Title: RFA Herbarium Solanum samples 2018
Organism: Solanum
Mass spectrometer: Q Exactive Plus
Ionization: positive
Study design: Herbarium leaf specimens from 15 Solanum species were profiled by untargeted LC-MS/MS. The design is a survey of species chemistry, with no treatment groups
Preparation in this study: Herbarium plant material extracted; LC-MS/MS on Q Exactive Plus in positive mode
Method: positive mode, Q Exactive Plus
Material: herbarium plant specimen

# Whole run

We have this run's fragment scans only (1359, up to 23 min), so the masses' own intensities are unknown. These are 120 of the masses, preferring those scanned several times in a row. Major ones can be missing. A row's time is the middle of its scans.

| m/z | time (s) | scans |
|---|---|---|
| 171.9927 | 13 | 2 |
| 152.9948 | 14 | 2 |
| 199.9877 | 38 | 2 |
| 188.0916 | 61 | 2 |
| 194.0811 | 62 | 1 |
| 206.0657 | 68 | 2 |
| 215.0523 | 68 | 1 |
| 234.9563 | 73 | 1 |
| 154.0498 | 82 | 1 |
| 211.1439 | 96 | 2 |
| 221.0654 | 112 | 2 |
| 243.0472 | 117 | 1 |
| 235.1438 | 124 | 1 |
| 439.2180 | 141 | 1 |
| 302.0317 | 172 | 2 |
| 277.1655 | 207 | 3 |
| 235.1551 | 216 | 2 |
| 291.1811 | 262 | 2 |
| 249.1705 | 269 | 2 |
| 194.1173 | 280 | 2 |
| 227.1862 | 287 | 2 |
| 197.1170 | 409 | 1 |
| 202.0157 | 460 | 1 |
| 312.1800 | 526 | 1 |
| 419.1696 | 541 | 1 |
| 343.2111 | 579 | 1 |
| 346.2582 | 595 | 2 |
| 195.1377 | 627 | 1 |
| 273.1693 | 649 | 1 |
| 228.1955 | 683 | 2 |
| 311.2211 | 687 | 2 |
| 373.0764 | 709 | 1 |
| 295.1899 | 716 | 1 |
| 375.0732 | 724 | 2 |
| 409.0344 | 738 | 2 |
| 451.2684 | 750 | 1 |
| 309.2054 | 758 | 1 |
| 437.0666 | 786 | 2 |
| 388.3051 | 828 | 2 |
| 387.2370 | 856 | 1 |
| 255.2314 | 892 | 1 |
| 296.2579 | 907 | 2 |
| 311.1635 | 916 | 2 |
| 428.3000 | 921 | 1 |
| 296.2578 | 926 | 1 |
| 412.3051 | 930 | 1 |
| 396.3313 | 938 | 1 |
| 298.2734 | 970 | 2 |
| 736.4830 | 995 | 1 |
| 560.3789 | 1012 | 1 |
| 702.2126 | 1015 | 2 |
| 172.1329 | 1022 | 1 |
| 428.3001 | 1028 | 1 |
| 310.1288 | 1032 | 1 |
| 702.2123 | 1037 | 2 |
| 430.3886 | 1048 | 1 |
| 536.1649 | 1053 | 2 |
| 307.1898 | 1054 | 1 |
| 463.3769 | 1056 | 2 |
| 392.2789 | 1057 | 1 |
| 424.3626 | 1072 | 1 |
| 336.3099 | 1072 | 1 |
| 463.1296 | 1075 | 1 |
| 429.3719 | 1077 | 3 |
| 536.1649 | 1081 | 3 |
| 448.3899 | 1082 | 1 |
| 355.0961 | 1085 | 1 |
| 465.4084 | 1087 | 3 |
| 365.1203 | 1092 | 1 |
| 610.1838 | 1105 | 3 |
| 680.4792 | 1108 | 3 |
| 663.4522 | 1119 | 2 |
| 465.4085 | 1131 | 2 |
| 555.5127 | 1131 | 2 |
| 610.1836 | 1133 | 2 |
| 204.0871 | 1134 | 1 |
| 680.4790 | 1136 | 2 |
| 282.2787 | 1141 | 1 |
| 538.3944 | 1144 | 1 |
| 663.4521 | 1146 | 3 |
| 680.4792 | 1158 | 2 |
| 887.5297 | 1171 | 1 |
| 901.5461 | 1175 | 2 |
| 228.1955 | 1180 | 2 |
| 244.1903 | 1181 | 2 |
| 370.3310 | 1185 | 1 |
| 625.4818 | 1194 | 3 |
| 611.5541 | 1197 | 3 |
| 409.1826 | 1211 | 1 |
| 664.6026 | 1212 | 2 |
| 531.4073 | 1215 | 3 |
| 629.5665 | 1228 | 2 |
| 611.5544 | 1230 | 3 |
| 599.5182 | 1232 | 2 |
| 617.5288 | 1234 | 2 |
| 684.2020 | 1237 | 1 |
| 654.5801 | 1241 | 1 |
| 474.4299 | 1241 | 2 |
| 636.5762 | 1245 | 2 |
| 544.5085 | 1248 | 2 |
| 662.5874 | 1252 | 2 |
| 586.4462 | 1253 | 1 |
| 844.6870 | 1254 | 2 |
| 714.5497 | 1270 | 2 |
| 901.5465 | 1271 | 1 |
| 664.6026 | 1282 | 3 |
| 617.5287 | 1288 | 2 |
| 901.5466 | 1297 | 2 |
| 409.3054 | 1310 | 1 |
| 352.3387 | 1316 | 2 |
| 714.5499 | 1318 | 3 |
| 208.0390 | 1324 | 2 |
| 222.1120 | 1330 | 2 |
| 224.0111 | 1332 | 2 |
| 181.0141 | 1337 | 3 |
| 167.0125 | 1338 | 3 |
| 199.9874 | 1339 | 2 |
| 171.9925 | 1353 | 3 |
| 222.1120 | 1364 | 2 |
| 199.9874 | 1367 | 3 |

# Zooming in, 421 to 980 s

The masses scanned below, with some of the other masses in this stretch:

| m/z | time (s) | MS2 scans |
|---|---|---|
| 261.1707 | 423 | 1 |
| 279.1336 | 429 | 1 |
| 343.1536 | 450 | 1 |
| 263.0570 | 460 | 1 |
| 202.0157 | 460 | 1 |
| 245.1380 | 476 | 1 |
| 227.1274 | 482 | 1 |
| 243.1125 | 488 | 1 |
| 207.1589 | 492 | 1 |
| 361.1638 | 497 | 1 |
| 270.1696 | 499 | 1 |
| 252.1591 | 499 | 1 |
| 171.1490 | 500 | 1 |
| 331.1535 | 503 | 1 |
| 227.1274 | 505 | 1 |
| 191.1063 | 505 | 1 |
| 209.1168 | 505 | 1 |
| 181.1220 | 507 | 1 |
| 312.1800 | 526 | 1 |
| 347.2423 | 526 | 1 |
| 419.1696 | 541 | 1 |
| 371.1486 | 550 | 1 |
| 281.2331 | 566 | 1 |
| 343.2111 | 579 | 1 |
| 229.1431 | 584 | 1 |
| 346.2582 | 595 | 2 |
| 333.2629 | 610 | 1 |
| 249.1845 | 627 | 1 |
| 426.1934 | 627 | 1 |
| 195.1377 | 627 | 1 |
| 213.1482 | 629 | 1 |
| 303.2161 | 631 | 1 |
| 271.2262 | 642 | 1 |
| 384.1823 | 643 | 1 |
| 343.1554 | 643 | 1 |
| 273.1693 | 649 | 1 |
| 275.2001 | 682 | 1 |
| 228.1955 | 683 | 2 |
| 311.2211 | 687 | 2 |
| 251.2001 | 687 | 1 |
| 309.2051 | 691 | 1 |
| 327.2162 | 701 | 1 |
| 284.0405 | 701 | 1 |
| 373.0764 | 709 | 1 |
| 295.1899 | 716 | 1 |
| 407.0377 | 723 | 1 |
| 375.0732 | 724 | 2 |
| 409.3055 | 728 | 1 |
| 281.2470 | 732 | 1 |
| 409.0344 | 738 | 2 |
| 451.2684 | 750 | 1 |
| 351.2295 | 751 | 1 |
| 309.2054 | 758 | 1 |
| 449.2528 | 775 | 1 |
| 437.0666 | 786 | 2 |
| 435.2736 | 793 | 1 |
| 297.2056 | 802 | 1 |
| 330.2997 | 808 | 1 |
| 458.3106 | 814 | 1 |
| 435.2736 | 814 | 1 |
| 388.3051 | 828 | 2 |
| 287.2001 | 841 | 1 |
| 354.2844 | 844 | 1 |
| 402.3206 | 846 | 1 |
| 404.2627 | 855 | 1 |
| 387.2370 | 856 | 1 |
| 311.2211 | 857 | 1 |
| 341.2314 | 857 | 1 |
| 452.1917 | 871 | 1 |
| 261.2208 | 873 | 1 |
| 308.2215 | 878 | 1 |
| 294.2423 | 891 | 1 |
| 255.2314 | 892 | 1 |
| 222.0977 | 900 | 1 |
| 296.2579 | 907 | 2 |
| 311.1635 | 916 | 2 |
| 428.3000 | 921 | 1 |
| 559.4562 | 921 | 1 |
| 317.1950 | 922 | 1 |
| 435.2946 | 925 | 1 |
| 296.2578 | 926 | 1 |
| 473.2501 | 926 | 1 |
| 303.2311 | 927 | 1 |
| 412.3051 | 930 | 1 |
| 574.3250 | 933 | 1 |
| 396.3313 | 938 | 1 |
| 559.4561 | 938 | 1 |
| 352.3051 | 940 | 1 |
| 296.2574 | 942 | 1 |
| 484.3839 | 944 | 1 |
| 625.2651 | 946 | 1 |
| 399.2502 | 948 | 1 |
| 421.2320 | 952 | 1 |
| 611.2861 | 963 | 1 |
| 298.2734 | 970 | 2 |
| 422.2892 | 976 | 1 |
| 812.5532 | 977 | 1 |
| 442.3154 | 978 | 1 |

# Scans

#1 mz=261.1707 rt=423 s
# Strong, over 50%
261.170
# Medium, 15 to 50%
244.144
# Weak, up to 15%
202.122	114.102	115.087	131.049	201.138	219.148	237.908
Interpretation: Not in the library, but it fragments like a known compound (C=CC(=O)NCCCCN=C(N)N) offset by +76.0313 = +C6H4. (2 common, 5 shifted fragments) So [M+H]+ of C14H20N4O. The link is tentative.
Annotated peaks: 114.102: C5H12N3+ | 115.087: C5H11N2O+ | 131.049: C9H7O+ | 201.138: C13H17N2+ | 202.122: C13H16NO+ | 219.148: C13H19N2O+ | 244.144: C14H18N3O+ | 261.170: C14H21N4O+ precursor

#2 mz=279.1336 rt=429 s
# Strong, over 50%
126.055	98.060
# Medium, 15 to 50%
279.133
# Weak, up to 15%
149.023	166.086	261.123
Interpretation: C14H19N2O4+; most likely C14H18N2O4 as [M+H]+. No structure assigned. (p = 0.84).
Annotated peaks: 98.060: C5H8NO+ | 126.055: C6H8NO2+ | 149.023: C8H5O3+ | 166.086: C9H12NO2+ | 261.123: C14H17N2O3+ | 279.133: C14H19N2O4+ precursor

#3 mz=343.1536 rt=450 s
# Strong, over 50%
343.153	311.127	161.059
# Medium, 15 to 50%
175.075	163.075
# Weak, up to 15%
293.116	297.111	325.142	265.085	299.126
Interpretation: Ion formula C20H23O5+; adduct and structure open. (p = 1.00).
Annotated peaks: 161.059: C10H9O2+ | 163.075: C10H11O2+ | 175.075: C11H11O2+ | 265.085: C17H13O3+ | 293.116: C19H17O3+ | 297.111: C18H17O4+ | 311.127: C19H19O4+ | 325.142: C20H21O4+ | 343.153: C20H23O5+ precursor

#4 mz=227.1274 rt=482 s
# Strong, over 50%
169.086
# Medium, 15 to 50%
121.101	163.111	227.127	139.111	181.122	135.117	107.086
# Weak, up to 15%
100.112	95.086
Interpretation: C12H19O4+; most likely C12H18O4 as [M+H]+. No structure assigned. (p = 0.89).
Annotated peaks: 95.086: C7H11+ | 107.086: C8H11+ | 121.101: C9H13+ | 135.117: C10H15+ | 139.111: C9H15O+ | 163.111: C11H15O+ | 169.086: C9H13O3+ | 181.122: C11H17O2+ | 227.127: C12H19O4+ precursor

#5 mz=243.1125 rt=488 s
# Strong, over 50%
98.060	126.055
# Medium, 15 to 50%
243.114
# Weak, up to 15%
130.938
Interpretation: C14H15N2O2+; most likely C14H14N2O2 as [M+H]+. No structure assigned. (p = 0.90).
Annotated peaks: 98.060: C5H8NO+ | 126.055: C6H8NO2+ | 243.114: C14H15N2O2+ precursor

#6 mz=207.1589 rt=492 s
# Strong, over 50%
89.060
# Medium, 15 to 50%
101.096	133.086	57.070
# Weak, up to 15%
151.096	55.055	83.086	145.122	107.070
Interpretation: Best structure, with high confidence: Triethylene glycol monobutyl ether, CCCCOCCOCCOCCO (C10H22O4, [M+H]+). (p = 0.96).
Annotated peaks: 55.055: C4H7+ | 57.070: C4H9+ from *CCCC | 83.086: C6H11+ | 89.060: C4H9O2+ from *CCOCCO | 101.096: C6H13O+ from *CCOCCCC | 107.070: C4H11O3+ from *OCCOCCO | 133.086: C6H13O3+ from *CCOCCOCCO | 145.122: C8H17O2+ from *CCOCCOCCCC | 151.096: C6H15O4+ from *OCCOCCOCCO
Ranked candidates for C10H22O4 [M+H]+: Triethylene glycol monobutyl ether, CCCCOCCOCCOCCO, p=0.96 | not listed, p=0.04

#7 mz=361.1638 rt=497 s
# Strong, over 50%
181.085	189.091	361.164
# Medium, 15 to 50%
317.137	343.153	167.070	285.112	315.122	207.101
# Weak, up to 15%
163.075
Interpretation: Ion formula C20H25O6+; adduct and structure open. (p = 1.00).
Annotated peaks: 163.075: C10H11O2+ | 167.070: C9H11O3+ | 181.085: C10H13O3+ | 189.091: C12H13O2+ | 207.101: C12H15O3+ | 285.112: C17H17O4+ | 315.122: C18H19O5+ | 317.137: C18H21O5+ | 343.153: C20H23O5+ | 361.164: C20H25O6+ precursor

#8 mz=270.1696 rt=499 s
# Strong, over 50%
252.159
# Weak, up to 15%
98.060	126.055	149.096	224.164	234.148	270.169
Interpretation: C14H24NO4+; most likely C14H23NO4 as [M+H]+. No structure assigned. (p = 0.97).
Annotated peaks: 98.060: C5H8NO+ | 126.055: C6H8NO2+ | 149.096: C10H13O+ | 224.164: C13H22NO2+ | 234.148: C14H20NO2+ | 252.159: C14H22NO3+ | 270.169: C14H24NO4+ precursor
Ranked candidates for C14H23NO4 [M+H]+: O=C(O)CCCCCCCC(=O)CN1CCCC1=O (in silico), p=0.14 | not listed, p=0.86

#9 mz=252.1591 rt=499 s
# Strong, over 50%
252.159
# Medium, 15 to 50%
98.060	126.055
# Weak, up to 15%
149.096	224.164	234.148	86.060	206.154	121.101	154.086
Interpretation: Comes out with scan 8, and together they fit one molecule, C14H23NO4, as [M+H]+ there and [M+H-H2O]+ here. That would make the ion C14H22NO3+.
Annotated peaks: 86.060: C4H8NO+ | 98.060: C5H8NO+ | 121.101: C9H13+ | 126.055: C6H8NO2+ | 149.096: C10H13O+ | 154.086: C8H12NO2+ | 206.154: C13H20NO+ | 224.164: C13H22NO2+ | 234.148: C14H20NO2+ | 252.159: C14H22NO3+ precursor

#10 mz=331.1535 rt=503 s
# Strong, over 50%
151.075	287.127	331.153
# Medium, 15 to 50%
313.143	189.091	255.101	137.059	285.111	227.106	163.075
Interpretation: Ion formula C19H23O5+; adduct and structure open. (p = 1.00).
Annotated peaks: 137.059: C8H9O2+ | 151.075: C9H11O2+ | 163.075: C10H11O2+ | 189.091: C12H13O2+ | 227.106: C15H15O2+ | 255.101: C16H15O3+ | 285.111: C17H17O4+ | 287.127: C17H19O4+ | 313.143: C19H21O4+ | 331.153: C19H23O5+ precursor
Ranked candidates for C19H22O5 [M+H]+: Tetrahydrosappanone A Trimethyl Ether, COc1ccc2c(c1)OCC(Cc1ccc(OC)c(OC)c1)C2O, p=0.08 | COc1cc(C2Cc3cc(CCCO)cc(OC)c3O2)ccc1O (in silico), p=0.07 | Fragransol B, COc1cc(C2Oc3c(OC)cc(CCO)cc3C2C)ccc1O, p=0.04 | not listed, p=0.81

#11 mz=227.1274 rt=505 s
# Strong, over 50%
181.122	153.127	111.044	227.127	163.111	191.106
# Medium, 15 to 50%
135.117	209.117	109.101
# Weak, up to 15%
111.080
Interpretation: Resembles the [M+H-H2O]+ spectrum of Sebacic acid (O=C(O)CCCCCCCCC(=O)O, m/z 185.1172); the precursor differs by +C2H2O. (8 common, 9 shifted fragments) Ion formula C12H19O4+. The formula is firmer than the structure.
Annotated peaks: 111.080: C7H11O+ | 153.127: C10H17O+ | 163.111: C11H15O+ | 181.122: C11H17O2+ | 191.106: C12H15O2+ | 209.117: C12H17O3+ | 227.127: C12H19O4+ precursor

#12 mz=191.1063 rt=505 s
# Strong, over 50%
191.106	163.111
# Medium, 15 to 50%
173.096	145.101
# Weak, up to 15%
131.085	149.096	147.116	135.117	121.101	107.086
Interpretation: Ion formula C12H15O2+; adduct and structure open. (p = 1.00).
Annotated peaks: 107.086: C8H11+ | 121.101: C9H13+ | 131.085: C10H11+ | 135.117: C10H15+ | 145.101: C11H13+ | 147.116: C11H15+ | 149.096: C10H13O+ | 163.111: C11H15O+ | 173.096: C12H13O+ | 191.106: C12H15O2+ precursor

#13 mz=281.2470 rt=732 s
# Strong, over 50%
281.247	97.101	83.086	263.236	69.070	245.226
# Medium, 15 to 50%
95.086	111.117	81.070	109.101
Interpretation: Ion formula C18H33O2+; adduct and structure open. (p = 1.00).
Annotated peaks: 69.070: C5H9+ | 81.070: C6H9+ | 83.086: C6H11+ | 95.086: C7H11+ | 97.101: C7H13+ | 109.101: C8H13+ | 111.117: C8H15+ | 245.226: C18H29+ | 263.236: C18H31O+ | 281.247: C18H33O2+ precursor

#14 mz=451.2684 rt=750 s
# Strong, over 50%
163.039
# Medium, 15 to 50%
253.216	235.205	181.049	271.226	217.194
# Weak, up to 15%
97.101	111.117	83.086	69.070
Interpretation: C25H39O7+; most likely C25H38O7 as [M+H]+. No structure assigned. (p = 0.99).
Annotated peaks: 69.070: C5H9+ | 83.086: C6H11+ | 97.101: C7H13+ | 111.117: C8H15+ | 163.039: C9H7O3+ | 181.049: C9H9O4+ | 217.194: C16H25+ | 235.205: C16H27O+ | 253.216: C16H29O2+ | 271.226: C16H31O3+
Ranked candidates for C25H38O7 [M+H]+: O=C(O)CCCCCCCCC(CCCCCCO)OC(=O)C=Cc1ccc(O)c(O)c1 (in silico), p=0.11 | not listed, p=0.89

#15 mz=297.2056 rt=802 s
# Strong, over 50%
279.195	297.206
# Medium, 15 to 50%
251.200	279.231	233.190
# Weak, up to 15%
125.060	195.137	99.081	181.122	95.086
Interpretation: Ion formula C17H29O4+; adduct and structure open. (p = 0.99).
Annotated peaks: 95.086: C7H11+ | 99.081: C6H11O+ | 125.060: C7H9O2+ | 181.122: C11H17O2+ | 195.137: C12H19O2+ | 233.190: C16H25O+ | 251.200: C16H27O2+ | 279.195: C17H27O3+ | 297.206: C17H29O4+ precursor

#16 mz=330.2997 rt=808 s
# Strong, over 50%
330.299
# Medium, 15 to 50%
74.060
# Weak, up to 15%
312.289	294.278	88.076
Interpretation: Ion formula C19H40NO3+; adduct and structure open. (p = 1.00).
Annotated peaks: 74.060: C3H8NO+ | 88.076: C4H10NO+ | 294.278: C19H36NO+ | 312.289: C19H38NO2+ | 330.299: C19H40NO3+ precursor

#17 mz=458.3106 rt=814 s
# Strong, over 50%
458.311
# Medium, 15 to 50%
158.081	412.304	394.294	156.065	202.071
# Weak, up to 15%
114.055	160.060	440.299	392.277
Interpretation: Ion formula C24H44NO7+; adduct and structure open. (p = 0.98).
Annotated peaks: 114.055: C5H8NO2+ | 156.065: C7H10NO3+ | 158.081: C7H12NO3+ | 160.060: C6H10NO4+ | 202.071: C8H12NO5+ | 394.294: C23H40NO4+ | 412.304: C23H42NO5+ | 440.299: C24H42NO6+ | 458.311: C24H44NO7+ precursor

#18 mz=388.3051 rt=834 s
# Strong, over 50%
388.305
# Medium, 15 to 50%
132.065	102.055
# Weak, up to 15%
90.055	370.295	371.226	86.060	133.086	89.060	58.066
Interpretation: C21H42NO5+; most likely C21H41NO5 as [M+H]+. No structure assigned. (p = 0.81).
Annotated peaks: 58.066: C3H8N+ | 86.060: C4H8NO+ | 90.055: C3H8NO2+ | 102.055: C4H8NO2+ | 132.065: C5H10NO3+ | 370.295: C21H40NO4+ | 388.305: C21H42NO5+ precursor

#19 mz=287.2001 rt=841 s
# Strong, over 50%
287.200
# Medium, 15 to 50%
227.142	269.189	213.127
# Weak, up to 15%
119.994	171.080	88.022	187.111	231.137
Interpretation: C19H27O2+; most likely C19H26O2 as [M+H]+. No structure assigned. (p = 0.72).
Annotated peaks: 171.080: C12H11O+ | 187.111: C13H15O+ | 213.127: C15H17O+ | 227.142: C16H19O+ | 231.137: C15H19O2+ | 269.189: C19H25O+ | 287.200: C19H27O2+ precursor
Ranked candidates for C19H26O2 [M+H]+: 1,12-dihydroxy-20-norabieta-5(10),8,11,13-tetraene, CC(C)c1cc2c(cc1O)C1=C(CC2)C(C)(C)CCC1O, p=0.09 | COc1cc2c(cc1C(C)C)C=C1C(C)(O)CCCC12C, p=0.05 | not listed, p=0.86

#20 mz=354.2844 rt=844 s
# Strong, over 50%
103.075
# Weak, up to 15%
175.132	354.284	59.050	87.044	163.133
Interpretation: C17H40NO6+; most likely C17H36O6 as [M+NH4]+. No structure assigned. (p = 0.93).
Annotated peaks: 59.050: C3H7O+ | 87.044: C4H7O2+ | 103.075: C5H11O2+ | 163.133: C8H19O3+ | 175.132: C9H19O3+ | 354.284: C17H40NO6+ precursor
Ranked candidates for C17H36O6 [M+NH4]+: CCCCOCCOCCOCOCCOCCOCCCC, p=0.42 | not listed, p=0.58

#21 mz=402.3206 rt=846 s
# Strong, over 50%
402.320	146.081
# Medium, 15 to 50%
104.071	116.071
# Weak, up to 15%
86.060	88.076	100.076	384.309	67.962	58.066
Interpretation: Ion formula C22H44NO5+; adduct and structure open. (p = 0.98).
Annotated peaks: 58.066: C3H8N+ | 86.060: C4H8NO+ | 88.076: C4H10NO+ | 100.076: C5H10NO+ | 104.071: C4H10NO2+ | 116.071: C5H10NO2+ | 146.081: C6H12NO3+ | 402.320: C22H44NO5+ precursor

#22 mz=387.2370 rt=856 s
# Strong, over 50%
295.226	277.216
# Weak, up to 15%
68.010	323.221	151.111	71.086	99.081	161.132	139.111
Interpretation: C20H35O7+; most likely C20H34O7 as [M+H]+. No structure assigned. (p = 0.76).
Annotated peaks: 71.086: C5H11+ | 99.081: C6H11O+ | 139.111: C9H15O+ | 151.111: C10H15O+ | 161.132: C12H17+ | 277.216: C18H29O2+ | 295.226: C18H31O3+ | 323.221: C19H31O4+

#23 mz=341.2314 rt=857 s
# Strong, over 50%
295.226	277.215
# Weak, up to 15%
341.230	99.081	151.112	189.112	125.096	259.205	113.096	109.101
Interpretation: Best ion formula, uncertain: C19H33O5+. (p = 0.57).
Annotated peaks: 99.081: C6H11O+ | 109.101: C8H13+ | 113.096: C7H13O+ | 125.096: C8H13O+ | 151.112: C10H15O+ | 189.112: C9H17O4+ | 259.205: C18H27O+ | 277.215: C18H29O2+ | 295.226: C18H31O3+ | 341.230: C19H33O5+ precursor

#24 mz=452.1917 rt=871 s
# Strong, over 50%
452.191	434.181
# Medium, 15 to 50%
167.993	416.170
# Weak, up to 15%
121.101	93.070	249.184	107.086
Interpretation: Neutral losses: H2O to 434.181, 2 H2O to 416.170. Low-mass fragments fit 121.101 C9H13+, 93.070 C7H9+. Candidate ion formulas, none certain: C23H34NO4S2+ 0.14.

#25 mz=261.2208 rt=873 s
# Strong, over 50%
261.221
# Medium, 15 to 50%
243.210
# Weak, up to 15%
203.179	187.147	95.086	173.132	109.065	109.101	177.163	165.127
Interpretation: Ion formula C18H29O+; adduct and structure open. (p = 1.00).
Annotated peaks: 95.086: C7H11+ | 109.065: C7H9O+ | 109.101: C8H13+ | 165.127: C11H17O+ | 173.132: C13H17+ | 177.163: C13H21+ | 187.147: C14H19+ | 203.179: C15H23+ | 243.210: C18H27+ | 261.221: C18H29O+ precursor

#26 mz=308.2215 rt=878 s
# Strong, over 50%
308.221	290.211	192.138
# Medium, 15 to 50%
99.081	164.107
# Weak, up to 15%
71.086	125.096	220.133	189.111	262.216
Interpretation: C18H30NO3+; most likely C18H29NO3 as [M+H]+. No structure assigned. (p = 0.97).
Annotated peaks: 71.086: C5H11+ | 99.081: C6H11O+ | 125.096: C8H13O+ | 164.107: C10H14NO+ | 192.138: C12H18NO+ | 220.133: C13H18NO2+ | 262.216: C17H28NO+ | 290.211: C18H28NO2+ | 308.221: C18H30NO3+ precursor
Ranked candidates for C18H29NO3 [M+H]+: CCCCCc1ccc(C(=O)CCCCCCCC(=O)O)[nH]1 (in silico), p=0.18 | not listed, p=0.82

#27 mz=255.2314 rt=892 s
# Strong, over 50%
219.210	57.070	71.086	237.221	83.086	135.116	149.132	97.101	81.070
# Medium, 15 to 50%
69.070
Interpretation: Ion formula C16H31O2+; adduct and structure open. (p = 1.00).
Annotated peaks: 57.070: C4H9+ | 69.070: C5H9+ | 71.086: C5H11+ | 81.070: C6H9+ | 83.086: C6H11+ | 97.101: C7H13+ | 135.116: C10H15+ | 219.210: C16H27+ | 237.221: C16H29O+

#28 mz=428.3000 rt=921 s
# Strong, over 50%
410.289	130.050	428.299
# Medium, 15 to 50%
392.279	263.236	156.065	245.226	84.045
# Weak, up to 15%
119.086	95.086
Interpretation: Ion formula C23H42NO6+; adduct and structure open. (p = 0.99).
Annotated peaks: 84.045: C4H6NO+ | 95.086: C7H11+ | 119.086: C9H11+ | 130.050: C5H8NO3+ | 156.065: C7H10NO3+ | 245.226: C18H29+ | 263.236: C18H31O+ | 392.279: C23H38NO4+ | 410.289: C23H40NO5+ | 428.299: C23H42NO6+ precursor

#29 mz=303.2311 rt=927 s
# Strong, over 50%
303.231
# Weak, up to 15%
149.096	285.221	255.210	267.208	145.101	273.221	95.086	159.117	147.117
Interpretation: Ion formula C20H31O2+; adduct and structure open. (p = 1.00).
Annotated peaks: 95.086: C7H11+ | 145.101: C11H13+ | 147.117: C11H15+ | 149.096: C10H13O+ | 159.117: C12H15+ | 255.210: C19H27+ | 273.221: C19H29O+ | 285.221: C20H29O+ | 303.231: C20H31O2+ precursor

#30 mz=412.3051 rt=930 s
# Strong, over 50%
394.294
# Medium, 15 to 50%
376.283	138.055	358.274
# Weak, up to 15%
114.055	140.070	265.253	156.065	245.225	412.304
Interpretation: Ion formula C23H42NO5+; adduct and structure open. (p = 0.99).
Annotated peaks: 114.055: C5H8NO2+ | 138.055: C7H8NO2+ | 140.070: C7H10NO2+ | 156.065: C7H10NO3+ | 245.225: C18H29+ | 265.253: C18H33O+ | 358.274: C23H36NO2+ | 394.294: C23H40NO4+ | 412.304: C23H42NO5+ precursor

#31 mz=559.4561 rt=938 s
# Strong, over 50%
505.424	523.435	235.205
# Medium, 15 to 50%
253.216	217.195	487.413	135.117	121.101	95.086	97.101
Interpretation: C32H63O7+; most likely C32H62O7 as [M+H]+. No structure assigned. (p = 0.98).
Annotated peaks: 95.086: C7H11+ | 97.101: C7H13+ | 121.101: C9H13+ | 135.117: C10H15+ | 217.195: C16H25+ | 235.205: C16H27O+ | 253.216: C16H29O2+ | 487.413: C32H55O3+ | 505.424: C32H57O4+ | 523.435: C32H59O5+
Ranked candidates for C32H62O7 [M+H]+: O=C(O)CCCCCCCCC(O)CCCCCCOC(=O)CCCCCCCCC(O)CCCCCCO, p=0.10 | O=C(O)CCCCCCCCC(CCCCCCO)OC(=O)CCCCCCCCC(O)CCCCCCO, p=0.06 | not listed, p=0.84

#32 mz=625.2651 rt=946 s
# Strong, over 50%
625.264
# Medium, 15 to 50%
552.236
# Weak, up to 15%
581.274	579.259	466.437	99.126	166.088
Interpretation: C35H37N4O7+; most likely C35H36N4O7 as [M+H]+. No structure assigned. (p = 0.90).
Annotated peaks: 552.236: C34H34NO6+ | 579.259: C34H35N4O5+ | 581.274: C34H37N4O5+ | 625.264: C35H37N4O7+ precursor

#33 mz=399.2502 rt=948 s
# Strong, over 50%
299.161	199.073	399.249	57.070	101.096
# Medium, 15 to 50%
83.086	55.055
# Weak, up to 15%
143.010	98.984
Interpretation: Level 2: Tri(butoxyethyl)phosphate | C18H39O7P | [M+H]+ | CCCCOCCOP(=O)(OCCOCCCC)OCCOCCCC.
Annotated peaks: 55.055: C4H7+ | 57.070: C4H9+ | 83.086: C6H11+ | 98.984: H4O4P+ | 101.096: C6H13O+ | 143.010: C2H8O5P+ | 199.073: C6H16O5P+ | 299.161: C12H28O6P+ | 399.249: C18H40O7P+ precursor

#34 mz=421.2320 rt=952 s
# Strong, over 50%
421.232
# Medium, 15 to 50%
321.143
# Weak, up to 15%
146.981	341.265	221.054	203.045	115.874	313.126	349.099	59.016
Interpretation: Appears at about the same time as scan 33, and the two masses fit one molecule, C18H39O7P, as [M+H]+ there and [M+Na]+ here. So this ion is probably C18H39NaO7P+.
Annotated peaks: 146.981: C2H5NaO4P+ | 203.045: C6H13NaO4P+ | 221.054: C6H15NaO5P+ | 321.143: C12H27NaO6P+ | 341.265: C18H38NaO4+ | 421.232: C18H39NaO7P+ precursor
Ranked candidates for C18H39O7P [M+Na]+: Tri(butoxyethyl)phosphate, CCCCOCCOP(=O)(OCCOCCCC)OCCOCCCC, p=0.17 | not listed, p=0.83

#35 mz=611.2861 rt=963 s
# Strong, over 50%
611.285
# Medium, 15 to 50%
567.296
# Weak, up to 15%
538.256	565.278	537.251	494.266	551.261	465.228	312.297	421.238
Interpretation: C35H39N4O6+; most likely C35H38N4O6 as [M+H]+. No structure assigned. (p = 0.95). Class: Tetrapyrroles and derivatives.
Annotated peaks: 465.228: C29H29N4O2+ | 538.256: C32H34N4O4+• | 567.296: C34H39N4O4+ | 611.285: C35H39N4O6+ precursor
Ranked candidates for C35H38N4O6 [M+H]+: CCC1c2cc3[nH]c4c(c3C)C(=O)C(C(=O)O)c4c3nc(cc4[nH]c(cc(n2)C1C)c(C(C)=O)c4C)C(C)C3CCC(=O)OC, p=0.13 | C=Cc1c(C)c2cc3nc(c(CC(=O)O)c4[nH]c(c(C)c5nc(cc1[nH]2)C(C)=C5CC)c(C)c4C(=O)O)C(CCC(=O)O)C3C, p=0.07 | C=Cc1c(C)c2cc3nc(c(CC(=O)OC)c4nc(cc5[nH]c(cc1[nH]2)c(C)c5CC)C(C)=C4C(=O)O)C(CCC(=O)O)C3C, p=0.05 | C=CC1=C(C)c2cc3nc(c(CC(=O)O)c4[nH]c(cc5[nH]c(cc1n2)c(C)c5CC)c(C)c4C(=O)O)C(CCC(=O)O)C3CC, p=0.04 | CCC1=C(C)C2=NC1=CC1=NC(=C(CC(=O)O)C3=NC(=CC4=NC(=C2)C(CC)=C4C)C(C)C3CCC(=O)OC)C(C(=O)O)=C1C (in silico), p=0.03 | not listed, p=0.68

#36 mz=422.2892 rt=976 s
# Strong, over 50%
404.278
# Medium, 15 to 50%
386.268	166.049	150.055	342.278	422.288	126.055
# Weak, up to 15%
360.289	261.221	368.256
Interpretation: Ion formula C24H40NO5+; adduct and structure open. (p = 0.99).
Annotated peaks: 126.055: C6H8NO2+ | 150.055: C8H8NO2+ | 166.049: C8H8NO3+ | 261.221: C18H29O+ | 342.278: C23H36NO+ | 360.289: C23H38NO2+ | 368.256: C21H36O5+• | 386.268: C24H36NO3+ | 404.278: C24H38NO4+ | 422.288: C24H40NO5+ precursor

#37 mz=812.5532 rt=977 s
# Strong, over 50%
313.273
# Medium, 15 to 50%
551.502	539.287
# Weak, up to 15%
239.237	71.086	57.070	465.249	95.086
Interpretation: SQDG 16:0_16:0, C41H78O12S, [M+NH4]+; sulfoquinovosyldiacylglycerol by its class-specific fragments.
Annotated peaks: 57.070: C4H9+ | 71.086: C5H11+ | 95.086: C7H11+ | 239.237: C16H31O+ | 313.273: C19H37O3+ | 539.287: C25H47O10S+ | 551.502: C35H67O4+

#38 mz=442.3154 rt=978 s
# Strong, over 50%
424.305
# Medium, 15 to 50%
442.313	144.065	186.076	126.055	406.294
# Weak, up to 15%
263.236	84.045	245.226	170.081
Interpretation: Ion formula C24H44NO6+; adduct and structure open. (p = 0.98).
Annotated peaks: 84.045: C4H6NO+ | 126.055: C6H8NO2+ | 144.065: C6H10NO3+ | 170.081: C8H12NO3+ | 186.076: C8H12NO4+ | 245.226: C18H29+ | 263.236: C18H31O+ | 406.294: C24H40NO4+ | 424.305: C24H42NO5+ | 442.313: C24H44NO6+ precursor

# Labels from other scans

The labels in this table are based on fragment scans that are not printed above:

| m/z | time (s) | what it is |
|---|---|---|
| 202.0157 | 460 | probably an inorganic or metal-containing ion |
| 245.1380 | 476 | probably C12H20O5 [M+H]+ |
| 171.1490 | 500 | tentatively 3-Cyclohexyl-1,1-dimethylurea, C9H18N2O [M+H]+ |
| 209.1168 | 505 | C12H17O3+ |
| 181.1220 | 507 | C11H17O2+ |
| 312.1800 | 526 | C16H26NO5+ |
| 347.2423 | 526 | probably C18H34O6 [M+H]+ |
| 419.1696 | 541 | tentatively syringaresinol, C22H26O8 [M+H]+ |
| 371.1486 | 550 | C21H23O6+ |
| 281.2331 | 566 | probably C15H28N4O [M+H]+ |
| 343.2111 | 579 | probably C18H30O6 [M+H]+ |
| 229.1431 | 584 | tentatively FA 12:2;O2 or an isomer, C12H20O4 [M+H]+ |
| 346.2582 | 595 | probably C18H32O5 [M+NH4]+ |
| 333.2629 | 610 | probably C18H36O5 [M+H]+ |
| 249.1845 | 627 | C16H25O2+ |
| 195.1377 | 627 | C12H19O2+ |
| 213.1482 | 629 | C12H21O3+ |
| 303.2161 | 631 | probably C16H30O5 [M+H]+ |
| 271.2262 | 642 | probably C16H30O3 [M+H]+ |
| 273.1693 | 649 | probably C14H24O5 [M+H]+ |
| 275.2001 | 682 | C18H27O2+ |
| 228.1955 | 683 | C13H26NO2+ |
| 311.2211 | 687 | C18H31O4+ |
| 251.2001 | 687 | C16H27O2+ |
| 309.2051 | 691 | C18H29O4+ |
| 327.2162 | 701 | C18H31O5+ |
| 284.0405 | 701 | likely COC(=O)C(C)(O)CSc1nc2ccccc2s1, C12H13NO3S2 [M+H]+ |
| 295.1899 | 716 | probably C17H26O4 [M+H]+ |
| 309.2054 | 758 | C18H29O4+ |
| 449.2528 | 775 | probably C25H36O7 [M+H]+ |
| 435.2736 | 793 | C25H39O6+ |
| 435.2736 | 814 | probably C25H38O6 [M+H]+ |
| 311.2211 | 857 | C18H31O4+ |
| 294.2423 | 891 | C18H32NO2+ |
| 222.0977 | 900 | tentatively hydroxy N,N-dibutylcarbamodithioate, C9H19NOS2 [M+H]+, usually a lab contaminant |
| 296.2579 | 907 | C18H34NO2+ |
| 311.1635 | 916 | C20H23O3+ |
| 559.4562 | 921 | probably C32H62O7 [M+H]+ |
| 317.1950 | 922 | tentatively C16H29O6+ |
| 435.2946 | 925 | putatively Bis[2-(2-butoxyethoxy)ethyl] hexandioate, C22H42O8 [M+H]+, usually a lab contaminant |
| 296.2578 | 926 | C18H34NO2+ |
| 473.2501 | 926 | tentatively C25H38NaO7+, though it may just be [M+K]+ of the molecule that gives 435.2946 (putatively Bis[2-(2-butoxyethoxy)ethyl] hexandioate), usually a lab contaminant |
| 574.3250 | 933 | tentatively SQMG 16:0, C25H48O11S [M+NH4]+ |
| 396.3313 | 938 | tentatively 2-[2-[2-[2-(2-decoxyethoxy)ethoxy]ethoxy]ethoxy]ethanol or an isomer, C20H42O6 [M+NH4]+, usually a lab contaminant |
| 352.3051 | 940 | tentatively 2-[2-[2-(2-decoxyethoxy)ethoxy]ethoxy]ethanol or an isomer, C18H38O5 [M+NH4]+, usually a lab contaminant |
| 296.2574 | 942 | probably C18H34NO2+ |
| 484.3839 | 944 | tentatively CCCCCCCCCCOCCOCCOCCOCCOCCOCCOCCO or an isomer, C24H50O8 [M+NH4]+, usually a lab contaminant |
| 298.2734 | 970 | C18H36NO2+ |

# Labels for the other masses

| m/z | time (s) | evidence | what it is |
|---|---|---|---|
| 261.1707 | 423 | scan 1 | probably C14H20N4O [M+H]+ |
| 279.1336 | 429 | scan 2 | probably C14H18N2O4 [M+H]+ |
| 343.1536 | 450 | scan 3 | C20H23O5+ |
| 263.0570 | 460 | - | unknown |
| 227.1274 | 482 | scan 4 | probably C12H18O4 [M+H]+ |
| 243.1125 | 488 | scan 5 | probably C14H14N2O2 [M+H]+ |
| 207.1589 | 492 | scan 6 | Triethylene glycol monobutyl ether, C10H22O4 [M+H]+, usually a lab contaminant |
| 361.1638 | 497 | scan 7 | C20H25O6+ |
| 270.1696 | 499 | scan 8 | probably C14H23NO4 [M+H]+ |
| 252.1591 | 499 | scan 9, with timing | probably [M+H-H2O]+ of the molecule that gives 270.1696 (C14H23NO4) |
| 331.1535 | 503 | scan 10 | C19H23O5+ |
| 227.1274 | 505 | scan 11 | C12H19O4+ |
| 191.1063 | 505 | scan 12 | C12H15O2+ |
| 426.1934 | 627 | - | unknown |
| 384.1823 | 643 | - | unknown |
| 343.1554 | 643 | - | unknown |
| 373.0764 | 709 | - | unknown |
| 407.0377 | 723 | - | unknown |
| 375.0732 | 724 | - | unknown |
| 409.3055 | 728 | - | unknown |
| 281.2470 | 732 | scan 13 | C18H33O2+ |
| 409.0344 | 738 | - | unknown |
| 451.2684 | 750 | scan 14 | probably C25H38O7 [M+H]+ |
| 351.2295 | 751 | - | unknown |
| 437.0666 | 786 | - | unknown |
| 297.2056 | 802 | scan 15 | C17H29O4+ |
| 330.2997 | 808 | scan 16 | C19H40NO3+ |
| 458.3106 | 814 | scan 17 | C24H44NO7+ |
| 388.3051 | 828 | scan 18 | probably C21H41NO5 [M+H]+ |
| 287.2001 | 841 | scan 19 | probably C19H26O2 [M+H]+ |
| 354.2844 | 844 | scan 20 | probably C17H36O6 [M+NH4]+ |
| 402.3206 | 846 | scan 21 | C22H44NO5+ |
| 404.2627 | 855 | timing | probably [M+NH4]+ of the molecule that gives 387.2370 (C20H34O7) |
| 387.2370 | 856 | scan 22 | probably C20H34O7 [M+H]+ |
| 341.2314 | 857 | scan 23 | tentatively C19H33O5+ |
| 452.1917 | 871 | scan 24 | unknown |
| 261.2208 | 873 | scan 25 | C18H29O+ |
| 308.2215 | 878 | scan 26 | probably C18H29NO3 [M+H]+ |
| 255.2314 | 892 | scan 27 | C16H31O2+ |
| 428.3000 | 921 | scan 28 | C23H42NO6+ |
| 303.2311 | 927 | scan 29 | C20H31O2+ |
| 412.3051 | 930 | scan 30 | C23H42NO5+ |
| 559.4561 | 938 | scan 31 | probably C32H62O7 [M+H]+ |
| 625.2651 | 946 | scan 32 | probably C35H36N4O7 [M+H]+ |
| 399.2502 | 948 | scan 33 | putatively Tri(butoxyethyl)phosphate, C18H39O7P [M+H]+, usually a lab contaminant |
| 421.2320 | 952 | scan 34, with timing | probably [M+Na]+ of the molecule that gives 399.2502 (putatively Tri(butoxyethyl)phosphate), usually a lab contaminant |
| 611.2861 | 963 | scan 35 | probably C35H38N4O6 [M+H]+ |
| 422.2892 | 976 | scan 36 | C24H40NO5+ |
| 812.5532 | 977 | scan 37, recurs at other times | SQDG 16:0_16:0, C41H78O12S [M+NH4]+ (perhaps background, or a peak's tail) |
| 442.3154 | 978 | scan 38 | C24H44NO6+ |

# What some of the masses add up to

- At 499 s, 2 masses probably come from one molecule, C14H23NO4: 270.1696 [M+H]+ and 252.1591 [M+H-H2O]+.
- At 856 s, 2 masses probably come from one molecule, C20H34O7: 387.2370 [M+H]+ and 404.2627 [M+NH4]+.
- At 948 s, 2 masses probably come from one molecule, putatively Tri(butoxyethyl)phosphate (C18H39O7P), usually a lab contaminant: 399.2502 [M+H]+ and 421.2320 [M+Na]+.